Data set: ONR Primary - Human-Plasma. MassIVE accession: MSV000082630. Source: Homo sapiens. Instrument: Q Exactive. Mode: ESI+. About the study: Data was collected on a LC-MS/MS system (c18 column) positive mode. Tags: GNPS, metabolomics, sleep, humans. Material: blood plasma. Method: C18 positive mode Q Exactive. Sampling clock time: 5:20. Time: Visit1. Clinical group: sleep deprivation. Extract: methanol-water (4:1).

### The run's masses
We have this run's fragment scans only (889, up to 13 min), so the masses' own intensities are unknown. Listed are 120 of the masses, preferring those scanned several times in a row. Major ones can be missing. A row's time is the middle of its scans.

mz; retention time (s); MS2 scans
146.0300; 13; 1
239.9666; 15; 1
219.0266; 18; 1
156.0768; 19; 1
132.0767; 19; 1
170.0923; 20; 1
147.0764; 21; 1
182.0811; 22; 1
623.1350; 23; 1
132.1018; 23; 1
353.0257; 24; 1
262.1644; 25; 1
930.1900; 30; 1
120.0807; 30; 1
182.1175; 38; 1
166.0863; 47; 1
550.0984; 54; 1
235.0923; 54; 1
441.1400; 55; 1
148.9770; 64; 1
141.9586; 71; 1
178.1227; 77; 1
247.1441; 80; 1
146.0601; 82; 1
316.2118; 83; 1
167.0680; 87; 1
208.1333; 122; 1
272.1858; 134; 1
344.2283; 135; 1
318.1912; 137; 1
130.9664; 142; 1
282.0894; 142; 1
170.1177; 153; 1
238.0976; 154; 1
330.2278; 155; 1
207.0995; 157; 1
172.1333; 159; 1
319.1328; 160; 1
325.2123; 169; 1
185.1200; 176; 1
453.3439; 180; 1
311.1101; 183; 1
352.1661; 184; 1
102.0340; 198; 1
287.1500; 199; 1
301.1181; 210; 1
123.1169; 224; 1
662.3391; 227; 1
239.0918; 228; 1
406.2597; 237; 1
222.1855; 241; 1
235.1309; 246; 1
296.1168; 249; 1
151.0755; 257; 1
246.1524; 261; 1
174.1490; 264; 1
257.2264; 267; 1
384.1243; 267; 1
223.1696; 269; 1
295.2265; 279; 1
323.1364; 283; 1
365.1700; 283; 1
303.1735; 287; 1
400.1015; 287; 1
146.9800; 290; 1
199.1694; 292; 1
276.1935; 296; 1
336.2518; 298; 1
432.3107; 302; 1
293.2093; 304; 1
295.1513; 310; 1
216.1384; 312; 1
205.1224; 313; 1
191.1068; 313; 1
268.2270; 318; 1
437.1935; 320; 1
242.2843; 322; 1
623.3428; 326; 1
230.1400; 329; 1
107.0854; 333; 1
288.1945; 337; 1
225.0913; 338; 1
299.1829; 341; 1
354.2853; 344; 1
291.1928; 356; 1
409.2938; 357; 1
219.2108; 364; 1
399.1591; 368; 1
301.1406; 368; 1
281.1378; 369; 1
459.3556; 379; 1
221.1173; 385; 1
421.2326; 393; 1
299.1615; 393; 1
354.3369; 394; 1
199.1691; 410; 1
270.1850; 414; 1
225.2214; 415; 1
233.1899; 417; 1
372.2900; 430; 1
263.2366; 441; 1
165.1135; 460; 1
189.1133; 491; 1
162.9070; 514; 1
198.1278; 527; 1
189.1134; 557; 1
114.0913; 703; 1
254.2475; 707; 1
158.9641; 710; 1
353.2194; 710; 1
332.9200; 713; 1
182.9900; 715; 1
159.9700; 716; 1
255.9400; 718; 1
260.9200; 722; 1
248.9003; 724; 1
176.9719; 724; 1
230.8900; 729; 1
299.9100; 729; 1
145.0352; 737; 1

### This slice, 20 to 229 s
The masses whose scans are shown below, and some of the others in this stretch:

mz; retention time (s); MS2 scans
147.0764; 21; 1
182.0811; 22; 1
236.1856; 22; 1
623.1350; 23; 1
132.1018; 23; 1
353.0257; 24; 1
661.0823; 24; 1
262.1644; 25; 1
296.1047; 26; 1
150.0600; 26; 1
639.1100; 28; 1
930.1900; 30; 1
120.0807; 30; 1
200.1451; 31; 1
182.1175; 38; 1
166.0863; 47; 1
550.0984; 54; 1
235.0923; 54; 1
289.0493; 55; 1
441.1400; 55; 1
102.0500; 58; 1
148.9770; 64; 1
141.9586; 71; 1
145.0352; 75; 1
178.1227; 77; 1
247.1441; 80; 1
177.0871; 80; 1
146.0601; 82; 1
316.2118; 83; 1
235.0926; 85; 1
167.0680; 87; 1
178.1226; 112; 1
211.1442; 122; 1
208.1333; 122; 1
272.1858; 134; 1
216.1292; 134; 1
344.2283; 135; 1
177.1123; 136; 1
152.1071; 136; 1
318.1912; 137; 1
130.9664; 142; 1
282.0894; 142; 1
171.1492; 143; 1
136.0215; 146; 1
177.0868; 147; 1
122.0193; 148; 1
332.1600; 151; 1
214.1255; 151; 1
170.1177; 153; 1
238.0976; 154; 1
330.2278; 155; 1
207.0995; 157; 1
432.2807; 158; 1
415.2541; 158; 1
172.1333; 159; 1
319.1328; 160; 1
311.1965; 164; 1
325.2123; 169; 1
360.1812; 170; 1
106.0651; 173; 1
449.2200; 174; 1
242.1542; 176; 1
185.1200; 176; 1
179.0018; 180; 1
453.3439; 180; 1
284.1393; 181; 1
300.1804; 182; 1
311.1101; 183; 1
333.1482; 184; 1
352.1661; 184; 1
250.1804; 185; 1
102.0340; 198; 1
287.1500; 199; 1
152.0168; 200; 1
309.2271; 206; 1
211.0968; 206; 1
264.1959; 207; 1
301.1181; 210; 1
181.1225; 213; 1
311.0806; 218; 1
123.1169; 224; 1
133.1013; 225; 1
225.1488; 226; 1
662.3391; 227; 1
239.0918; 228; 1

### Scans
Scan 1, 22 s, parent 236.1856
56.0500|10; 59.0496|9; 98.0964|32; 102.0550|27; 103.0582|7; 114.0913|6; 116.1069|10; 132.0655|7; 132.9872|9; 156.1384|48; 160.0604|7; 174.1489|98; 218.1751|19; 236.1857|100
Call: The ion is C11H26NO4+. Estimated probability 1.00.
Fragment ions:
236.1857 = precursor
218.1751 = C11H24NO3+ (H2O lost)
174.1489 = C9H20NO2+ (C2H6O2 lost)
156.1384 = C9H18NO+
116.1069 = C6H14NO+
114.0913 = C6H12NO+
102.0550 = C4H8NO2+
98.0964 = C6H12N+
59.0496 = C3H7O+
56.0500 = C3H6N+

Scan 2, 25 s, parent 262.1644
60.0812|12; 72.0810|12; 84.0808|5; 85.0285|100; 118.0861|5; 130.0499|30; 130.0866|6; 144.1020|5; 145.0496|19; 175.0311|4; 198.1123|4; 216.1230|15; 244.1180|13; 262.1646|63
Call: [M+H]+ of CAR 5:0;O, C12H23NO5 (rule-based lipid annotation).
Fragment ions:
262.1646 = precursor
216.1230 = C10H18NO4+ (C2H6O lost)
198.1123 = C10H16NO3+
145.0496 = C6H9O4+
144.1020 = C7H14NO2+
130.0866 = C6H12NO2+
130.0499 = C5H8NO3+
118.0861 = C5H12NO2+
85.0285 = C4H5O2+
84.0808 = C5H10N+
72.0810 = C4H10N+
60.0812 = C3H10N+

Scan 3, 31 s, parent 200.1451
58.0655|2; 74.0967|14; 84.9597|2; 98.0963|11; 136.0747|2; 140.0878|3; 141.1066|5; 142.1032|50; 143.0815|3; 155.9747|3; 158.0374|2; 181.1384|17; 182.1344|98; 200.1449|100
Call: Mass differences fit H2O to 182.1344. Fragments with one fitting formula: 98.0963 C6H12N+, 74.0967 C4H12N+.

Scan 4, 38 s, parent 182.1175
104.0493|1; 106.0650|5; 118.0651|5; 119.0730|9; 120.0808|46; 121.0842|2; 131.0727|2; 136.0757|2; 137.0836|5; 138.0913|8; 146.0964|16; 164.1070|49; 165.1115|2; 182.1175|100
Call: N-Phenyldiethanolamine, C10H15NO2, [M+H]+, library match (level 2). SMILES OCCN(CCO)c1ccccc1.
Fragment ions:
182.1175 = precursor
164.1070 = C10H14NO+ (H2O lost)
146.0964 = C10H12N+ (2 H2O lost)
138.0913 = C8H12NO+ (C2H4O lost)
137.0836 = C8H11NO+•
120.0808 = C8H10N+ (C2H6O2 lost)
119.0730 = C8H9N+•
118.0651 = C8H8N+
106.0650 = C7H8N+ (C3H8O2 lost)
104.0493 = C7H6N+

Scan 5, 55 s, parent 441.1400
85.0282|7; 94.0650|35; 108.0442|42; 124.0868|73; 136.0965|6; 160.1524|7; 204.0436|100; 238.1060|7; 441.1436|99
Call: Fragments with one fitting formula: 136.0965 C5H14NO3+, 124.0868 C6H10N3+, 108.0442 C6H6NO+, 94.0650 C6H8N+, 85.0282 C4H5O2+. Ranked ion formulas (unconfirmed): C21H21N4O7+ 0.31.

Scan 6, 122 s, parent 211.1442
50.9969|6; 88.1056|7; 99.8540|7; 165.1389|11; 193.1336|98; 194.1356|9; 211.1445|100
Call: Tentatively 8-(1H-imidazol-5-yl)octanoic acid, O=C(O)CCCCCCCc1cnc[nH]1 (C11H18N2O2, [M+H]+). Estimated probability 0.53.
Chance of each structure for C11H18N2O2 [M+H]+:
53% 8-(1H-imidazol-5-yl)octanoic acid, O=C(O)CCCCCCCc1cnc[nH]1
47% other
Fragment ions:
211.1445 = precursor
193.1336 = C11H17N2O+ (H2O lost)
165.1389 = C10H17N2+ (CH2O2 lost)

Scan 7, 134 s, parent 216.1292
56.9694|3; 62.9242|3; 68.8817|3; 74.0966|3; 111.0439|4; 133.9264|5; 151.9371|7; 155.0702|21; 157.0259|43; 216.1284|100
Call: Not annotated.

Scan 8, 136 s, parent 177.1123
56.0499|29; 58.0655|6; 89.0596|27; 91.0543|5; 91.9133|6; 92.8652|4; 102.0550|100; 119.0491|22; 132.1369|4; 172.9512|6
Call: Tentative composition C8H17O4+. Some main peaks are unassigned, so the spectrum may be mixed.

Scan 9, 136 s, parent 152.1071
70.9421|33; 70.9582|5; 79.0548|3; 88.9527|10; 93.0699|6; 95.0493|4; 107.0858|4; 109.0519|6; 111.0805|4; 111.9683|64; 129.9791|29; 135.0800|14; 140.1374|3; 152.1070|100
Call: Reads as inorganic or metal-containing ion. This scan alone may not settle the call. Estimated probability 0.78.

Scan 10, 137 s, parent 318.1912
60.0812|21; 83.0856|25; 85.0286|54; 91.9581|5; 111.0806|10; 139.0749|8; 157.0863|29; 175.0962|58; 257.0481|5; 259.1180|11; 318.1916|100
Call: A weak lead: CAR 8:1;O2, C15H27NO6, [M+H]+. Estimated probability 0.68.
Fragment ions:
318.1916 = precursor
259.1180 = C12H19O6+ (C3H9N lost)
175.0962 = C8H15O4+
157.0863 = C8H13O3+
139.0749 = C8H11O2+
111.0806 = C7H11O+
85.0286 = C4H5O2+
83.0856 = C6H11+
60.0812 = C3H10N+

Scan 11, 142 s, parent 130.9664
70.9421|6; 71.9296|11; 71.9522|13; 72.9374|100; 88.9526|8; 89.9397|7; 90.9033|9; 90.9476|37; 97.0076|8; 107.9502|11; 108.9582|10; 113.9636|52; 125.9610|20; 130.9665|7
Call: Reads as inorganic or metal-containing ion. Estimated probability 0.80.

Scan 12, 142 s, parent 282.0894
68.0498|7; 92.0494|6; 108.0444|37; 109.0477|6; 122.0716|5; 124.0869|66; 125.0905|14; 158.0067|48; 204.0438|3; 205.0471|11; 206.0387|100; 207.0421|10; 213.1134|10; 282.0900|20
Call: Fragments with one fitting formula: 124.0869 C6H10N3+, 122.0716 C6H8N3+, 108.0444 C6H6NO+, 92.0494 C6H6N+, 68.0498 C4H6N+.

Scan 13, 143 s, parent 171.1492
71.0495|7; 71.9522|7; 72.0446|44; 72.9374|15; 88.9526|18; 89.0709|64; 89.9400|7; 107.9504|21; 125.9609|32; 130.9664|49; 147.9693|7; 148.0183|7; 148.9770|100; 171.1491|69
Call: Tentative composition C9H19N2O+. Some main peaks are unassigned, so the spectrum may be mixed.

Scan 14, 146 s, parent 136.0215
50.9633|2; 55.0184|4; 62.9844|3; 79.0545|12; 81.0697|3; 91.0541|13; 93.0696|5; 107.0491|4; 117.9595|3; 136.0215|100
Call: Not annotated.

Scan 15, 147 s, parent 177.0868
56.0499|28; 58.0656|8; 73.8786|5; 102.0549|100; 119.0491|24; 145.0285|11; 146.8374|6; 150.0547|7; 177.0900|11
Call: [M+H]+ of C6H12N2O4, probably Ethylenediaminediacetic acid, O=C(O)CNCCNCC(=O)O. Estimated probability 0.81. Class: Carboxylic acids and derivatives.
Chance of each structure for C6H12N2O4 [M+H]+:
81% Ethylenediaminediacetic acid, O=C(O)CNCCNCC(=O)O
19% other
Fragment ions:
102.0549 = C4H8NO2+ (piece *CCNCC(=O)O)
58.0656 = C3H8N+
56.0499 = C3H6N+

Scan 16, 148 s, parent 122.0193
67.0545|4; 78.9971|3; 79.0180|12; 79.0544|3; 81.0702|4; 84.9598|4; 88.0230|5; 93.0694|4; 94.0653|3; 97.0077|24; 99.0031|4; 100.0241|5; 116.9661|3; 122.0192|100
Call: No confident match or formula.

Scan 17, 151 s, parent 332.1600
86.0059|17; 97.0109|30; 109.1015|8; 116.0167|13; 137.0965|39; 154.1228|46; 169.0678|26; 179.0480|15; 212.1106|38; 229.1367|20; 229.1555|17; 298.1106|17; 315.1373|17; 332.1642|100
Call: Fragments with one fitting formula: 154.1228 C9H16NO+, 137.0965 C9H13O+, 109.1015 C8H13+.

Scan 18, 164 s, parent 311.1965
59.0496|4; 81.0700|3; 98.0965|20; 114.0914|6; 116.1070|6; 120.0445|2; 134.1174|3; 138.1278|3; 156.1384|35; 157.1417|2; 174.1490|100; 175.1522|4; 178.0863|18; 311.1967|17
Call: Tentative composition C16H27N2O4+. Estimated probability 0.75.
Chance of each structure for C16H26N2O4 [M+H]+:
15% CC(O)CN(CC(C)O)CC(C)OC(=O)Nc1ccccc1 (in silico)
85% other
Fragment ions:
311.1967 = precursor
178.0863 = C10H12NO2+
174.1490 = C9H20NO2+
156.1384 = C9H18NO+
116.1070 = C6H14NO+
114.0914 = C6H12NO+
98.0965 = C6H12N+

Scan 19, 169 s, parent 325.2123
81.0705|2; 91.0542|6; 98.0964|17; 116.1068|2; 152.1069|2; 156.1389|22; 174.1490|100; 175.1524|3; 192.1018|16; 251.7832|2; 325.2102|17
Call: C17H29N2O4+ fits the precursor's mass; [M+H]+ of C17H28N2O4. Structure not assigned.
Fragment ions:
325.2102 = precursor
192.1018 = C11H14NO2+
174.1490 = C9H20NO2+
156.1389 = C9H18NO+
98.0964 = C6H12N+
91.0542 = C7H7+

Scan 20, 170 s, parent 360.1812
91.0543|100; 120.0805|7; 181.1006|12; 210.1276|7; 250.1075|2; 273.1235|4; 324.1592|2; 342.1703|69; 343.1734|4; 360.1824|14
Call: Ion C20H26NO5+, likely [M+H]+ of C20H25NO5; structure open. Estimated probability 0.71. Class: Benzene and substituted derivatives.
Chance of each structure for C20H25NO5 [M+H]+:
41% 2-[(dibenzylamino)methyl]oxane-2,3,4,5-tetrol, OC1COC(O)(CN(Cc2ccccc2)Cc2ccccc2)C(O)C1O
4% 1-(dibenzylamino)-3,4,5,6-tetrahydroxyhexan-2-one, O=C(CN(Cc1ccccc1)Cc1ccccc1)C(O)C(O)C(O)CO
4% 3-(dibenzylamino)-6-(hydroxymethyl)oxane-2,4,5-triol, OCC1OC(O)C(N(Cc2ccccc2)Cc2ccccc2)C(O)C1O
51% other
Fragment ions:
360.1824 = precursor
342.1703 = C20H24NO4+ (H2O lost)
210.1276 = C15H16N+
181.1006 = C14H13+
120.0805 = C8H10N+
91.0543 = C7H7+

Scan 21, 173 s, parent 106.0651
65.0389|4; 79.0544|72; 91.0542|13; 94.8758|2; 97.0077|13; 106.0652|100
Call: The ion is C7H8N+. Estimated probability 0.99.
Fragment ions:
106.0652 = precursor
79.0544 = C6H7+ (HCN lost)
65.0389 = C5H5+ (C2H3N lost)

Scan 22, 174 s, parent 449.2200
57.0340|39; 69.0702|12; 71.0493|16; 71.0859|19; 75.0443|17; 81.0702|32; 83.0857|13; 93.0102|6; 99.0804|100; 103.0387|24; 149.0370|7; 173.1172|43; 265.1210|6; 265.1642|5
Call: Fragments with one fitting formula: 173.1172 C9H17O3+, 103.0387 C4H7O3+, 99.0804 C6H11O+, 83.0857 C6H11+, 81.0702 C6H9+, 75.0443 C3H7O2+, 71.0859 C5H11+, 71.0493 C4H7O+, 69.0702 C5H9+, 57.0340 C3H5O+. Ranked ion formulas (unconfirmed): C24H34ClN2O4+ 0.13.

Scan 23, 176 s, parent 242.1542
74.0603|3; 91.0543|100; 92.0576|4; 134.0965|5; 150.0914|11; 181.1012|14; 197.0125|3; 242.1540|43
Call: The ion is C16H20NO+. Estimated probability 1.00.
Fragment ions:
242.1540 = precursor
181.1012 = C14H13+ (C2H7NO lost)
150.0914 = C9H12NO+ (C7H8 lost)
134.0965 = C9H12N+
91.0543 = C7H7+

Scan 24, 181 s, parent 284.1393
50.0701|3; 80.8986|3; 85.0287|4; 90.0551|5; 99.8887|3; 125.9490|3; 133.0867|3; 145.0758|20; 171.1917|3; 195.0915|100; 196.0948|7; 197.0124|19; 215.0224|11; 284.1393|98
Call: Fragments with one fitting formula: 145.0758 C9H9N2+. Ranked ion formulas (unconfirmed): C16H18N3O2+ 0.42.

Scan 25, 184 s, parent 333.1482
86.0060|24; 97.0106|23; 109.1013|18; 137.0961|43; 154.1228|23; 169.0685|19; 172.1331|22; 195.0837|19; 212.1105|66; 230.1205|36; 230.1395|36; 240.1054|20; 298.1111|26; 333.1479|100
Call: Ion C14H25N2O5S+, likely [M+H]+ of C14H24N2O5S; structure open. Estimated probability 0.91. Class: Carboxylic acids and derivatives.
Chance of each structure for C14H24N2O5S [M+H]+:
17% O=C(O)CCCCCCCC1NC(C(=O)NCC(=O)O)CS1 (in silico)
83% other
Fragment ions:
333.1479 = precursor
298.1111 = C14H20NO4S+ (H2O + NH3 lost)
240.1054 = C12H18NO2S+ (C2H7NO3 lost)
230.1395 = C11H20NO4+
230.1205 = C11H20NO2S+
212.1105 = C11H18NOS+
195.0837 = C11H15OS+
172.1331 = C9H18NO2+
169.0685 = C9H13OS+
154.1228 = C9H16NO+
137.0961 = C9H13O+
109.1013 = C8H13+
97.0106 = C5H5S+
86.0060 = C3H4NS+

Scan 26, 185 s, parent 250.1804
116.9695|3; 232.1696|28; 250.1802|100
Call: The ion is C15H24NO2+. This scan alone may not settle the call. Estimated probability 0.96.
Fragment ions:
250.1802 = precursor
232.1696 = C15H22NO+ (H2O lost)

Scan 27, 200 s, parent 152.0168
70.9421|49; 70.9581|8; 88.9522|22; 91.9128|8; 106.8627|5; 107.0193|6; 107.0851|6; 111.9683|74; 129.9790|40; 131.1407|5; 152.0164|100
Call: Reads as inorganic or metal-containing ion. Estimated probability 0.80.

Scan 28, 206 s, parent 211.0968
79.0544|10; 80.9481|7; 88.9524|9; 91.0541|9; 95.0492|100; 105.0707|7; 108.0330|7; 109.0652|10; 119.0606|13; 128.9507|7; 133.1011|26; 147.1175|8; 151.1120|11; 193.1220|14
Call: Tentative composition C11H15O4+. Estimated probability 0.82.
Fragment ions:
133.1011 = C10H13+ (CH2O4 lost)
109.0652 = C7H9O+
105.0707 = C8H9+
95.0492 = C6H7O+
91.0541 = C7H7+
79.0544 = C6H7+

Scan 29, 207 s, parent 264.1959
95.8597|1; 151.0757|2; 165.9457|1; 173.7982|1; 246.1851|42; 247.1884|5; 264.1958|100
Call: The ion is C16H26NO2+. Estimated probability 0.97.
Chance of each structure for C16H25NO2 [M+H]+:
17% Fawcettimine, CC1CC2CC(=O)C3CCCN4CCCC23C4(O)C1
13% Lycodoline, CC1CC2CC(=O)C3CCCN4CCCC2(O)C34C1
7% CC1CC2CC3OC24C(O)CCN2CCCC3C24C1
63% other
Fragment ions:
264.1958 = precursor
246.1851 = C16H24NO+ (H2O lost)
151.0757 = C9H11O2+

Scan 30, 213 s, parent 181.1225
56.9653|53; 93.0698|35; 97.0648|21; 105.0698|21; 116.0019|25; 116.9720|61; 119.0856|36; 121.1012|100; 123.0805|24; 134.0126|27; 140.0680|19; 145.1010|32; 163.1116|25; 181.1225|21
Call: The ion is C11H17O2+. This ion alone may not settle the call. Estimated probability 0.91.
Fragment ions:
181.1225 = precursor
163.1116 = C11H15O+ (H2O lost)
145.1010 = C11H13+ (2 H2O lost)
123.0805 = C8H11O+ (C3H6O lost)
121.1012 = C9H13+ (C2H4O2 lost)
119.0856 = C9H11+ (C2H6O2 lost)
105.0698 = C8H9+ (C3H8O2 lost)
97.0648 = C6H9O+ (C5H8O lost)
93.0698 = C7H9+ (C4H8O2 lost)

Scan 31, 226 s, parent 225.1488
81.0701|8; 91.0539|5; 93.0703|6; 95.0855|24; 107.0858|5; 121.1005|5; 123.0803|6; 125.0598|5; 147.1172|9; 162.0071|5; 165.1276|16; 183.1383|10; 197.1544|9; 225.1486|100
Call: The ion is C13H21O3+. Estimated probability 0.99.
Fragment ions:
225.1486 = precursor
197.1544 = C12H21O2+ (CO lost)
183.1383 = C11H19O2+ (C2H2O lost)
165.1276 = C11H17O+ (C2H4O2 lost)
147.1172 = C11H15+ (C2H6O3 lost)
125.0598 = C7H9O2+
123.0803 = C8H11O+
121.1005 = C9H13+
107.0858 = C8H11+
95.0855 = C7H11+
93.0703 = C7H9+
91.0539 = C7H7+
81.0701 = C6H9+

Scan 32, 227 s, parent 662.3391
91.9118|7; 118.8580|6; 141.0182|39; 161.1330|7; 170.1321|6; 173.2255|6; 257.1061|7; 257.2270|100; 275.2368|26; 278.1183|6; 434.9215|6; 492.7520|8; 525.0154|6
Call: Ion C31H52NO14+, likely [M+NH4]+ of C31H48O14; structure open. Estimated probability 0.90. Class: Steroids and steroid derivatives.
Chance of each structure for C31H48O14 [M+NH4]+:
52% CC12CCC(OC3OC(C(=O)O)C(O)C(O)C3O)CC1CCC1C2CCC2(C)C(OC3OC(C(=O)O)C(O)C(O)C3O)CCC12
48% other
Fragment ions:
278.1183 = C18H16NO2+
275.2368 = C19H31O+
257.2270 = C19H29+
161.1330 = C12H17+
141.0182 = C6H5O4+

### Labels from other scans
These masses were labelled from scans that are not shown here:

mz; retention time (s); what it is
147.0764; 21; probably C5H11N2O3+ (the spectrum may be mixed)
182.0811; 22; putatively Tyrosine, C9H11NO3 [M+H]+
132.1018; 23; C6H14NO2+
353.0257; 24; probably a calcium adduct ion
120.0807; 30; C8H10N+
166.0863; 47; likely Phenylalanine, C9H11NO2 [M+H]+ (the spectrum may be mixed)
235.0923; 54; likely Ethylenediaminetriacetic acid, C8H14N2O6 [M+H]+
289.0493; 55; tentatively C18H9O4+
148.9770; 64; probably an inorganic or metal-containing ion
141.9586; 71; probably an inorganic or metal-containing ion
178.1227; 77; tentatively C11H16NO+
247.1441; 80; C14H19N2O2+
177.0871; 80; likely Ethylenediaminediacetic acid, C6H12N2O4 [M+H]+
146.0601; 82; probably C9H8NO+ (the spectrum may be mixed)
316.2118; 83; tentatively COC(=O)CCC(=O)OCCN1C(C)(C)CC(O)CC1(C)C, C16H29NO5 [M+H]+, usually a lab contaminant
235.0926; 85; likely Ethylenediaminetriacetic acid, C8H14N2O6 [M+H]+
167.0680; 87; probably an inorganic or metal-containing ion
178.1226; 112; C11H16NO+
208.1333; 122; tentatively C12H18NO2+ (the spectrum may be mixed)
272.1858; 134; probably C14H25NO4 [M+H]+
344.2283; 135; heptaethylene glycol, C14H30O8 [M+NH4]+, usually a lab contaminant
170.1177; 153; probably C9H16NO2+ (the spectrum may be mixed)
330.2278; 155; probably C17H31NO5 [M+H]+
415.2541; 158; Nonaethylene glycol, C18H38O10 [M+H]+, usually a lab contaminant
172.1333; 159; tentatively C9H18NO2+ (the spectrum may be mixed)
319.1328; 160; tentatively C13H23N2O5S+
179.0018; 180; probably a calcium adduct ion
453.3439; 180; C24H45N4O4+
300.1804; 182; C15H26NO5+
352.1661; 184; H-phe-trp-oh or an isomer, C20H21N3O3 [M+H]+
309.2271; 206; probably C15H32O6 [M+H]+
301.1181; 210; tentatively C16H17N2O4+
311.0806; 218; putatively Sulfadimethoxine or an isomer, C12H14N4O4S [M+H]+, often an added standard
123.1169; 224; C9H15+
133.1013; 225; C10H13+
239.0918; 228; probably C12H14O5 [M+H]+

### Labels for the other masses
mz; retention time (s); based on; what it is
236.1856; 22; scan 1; C11H26NO4+
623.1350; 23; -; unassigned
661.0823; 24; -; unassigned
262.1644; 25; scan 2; CAR 5:0;O, C12H23NO5 [M+H]+
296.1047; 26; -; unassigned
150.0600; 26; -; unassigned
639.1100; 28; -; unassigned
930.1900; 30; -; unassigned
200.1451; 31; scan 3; unassigned
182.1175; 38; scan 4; putatively N-Phenyldiethanolamine, C10H15NO2 [M+H]+, usually a lab contaminant
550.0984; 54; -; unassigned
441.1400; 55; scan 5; unassigned
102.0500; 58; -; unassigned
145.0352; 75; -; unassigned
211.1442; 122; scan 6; tentatively 8-(1H-imidazol-5-yl)octanoic acid, C11H18N2O2 [M+H]+
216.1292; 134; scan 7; unassigned
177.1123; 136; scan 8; tentatively C8H17O4+ (the spectrum may be mixed)
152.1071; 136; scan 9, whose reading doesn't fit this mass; unassigned
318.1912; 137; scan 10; tentatively CAR 8:1;O2, C15H27NO6 [M+H]+
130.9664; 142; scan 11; probably an inorganic or metal-containing ion
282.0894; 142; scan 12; unassigned
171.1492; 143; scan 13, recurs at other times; tentatively C9H19N2O+ (the spectrum may be mixed) (perhaps background, or a peak's tail)
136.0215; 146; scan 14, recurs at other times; unassigned (perhaps background, or a peak's tail)
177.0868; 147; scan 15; likely Ethylenediaminediacetic acid, C6H12N2O4 [M+H]+
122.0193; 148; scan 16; unassigned
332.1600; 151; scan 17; unassigned
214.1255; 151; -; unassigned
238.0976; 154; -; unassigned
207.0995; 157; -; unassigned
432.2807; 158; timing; probably [M+NH4]+ of the molecule that gives 415.2541 (Nonaethylene glycol), usually a lab contaminant
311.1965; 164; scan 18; tentatively C16H27N2O4+
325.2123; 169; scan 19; probably C17H28N2O4 [M+H]+
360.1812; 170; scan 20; probably C20H25NO5 [M+H]+
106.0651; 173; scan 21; C7H8N+
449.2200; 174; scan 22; unassigned
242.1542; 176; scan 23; C16H20NO+
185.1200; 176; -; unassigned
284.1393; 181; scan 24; unassigned
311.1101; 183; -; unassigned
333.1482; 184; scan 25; probably C14H24N2O5S [M+H]+
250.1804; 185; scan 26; probably C15H24NO2+
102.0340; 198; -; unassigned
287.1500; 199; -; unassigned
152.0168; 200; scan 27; probably an inorganic or metal-containing ion
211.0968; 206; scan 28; tentatively C11H15O4+
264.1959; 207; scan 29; C16H26NO2+
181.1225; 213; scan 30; probably C11H17O2+
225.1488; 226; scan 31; C13H21O3+
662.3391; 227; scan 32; probably C31H48O14 [M+NH4]+

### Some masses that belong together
- At 158 s, 2 masses probably come from one molecule, Nonaethylene glycol (C18H38O10), usually a lab contaminant: 415.2541 [M+H]+ and 432.2807 [M+NH4]+.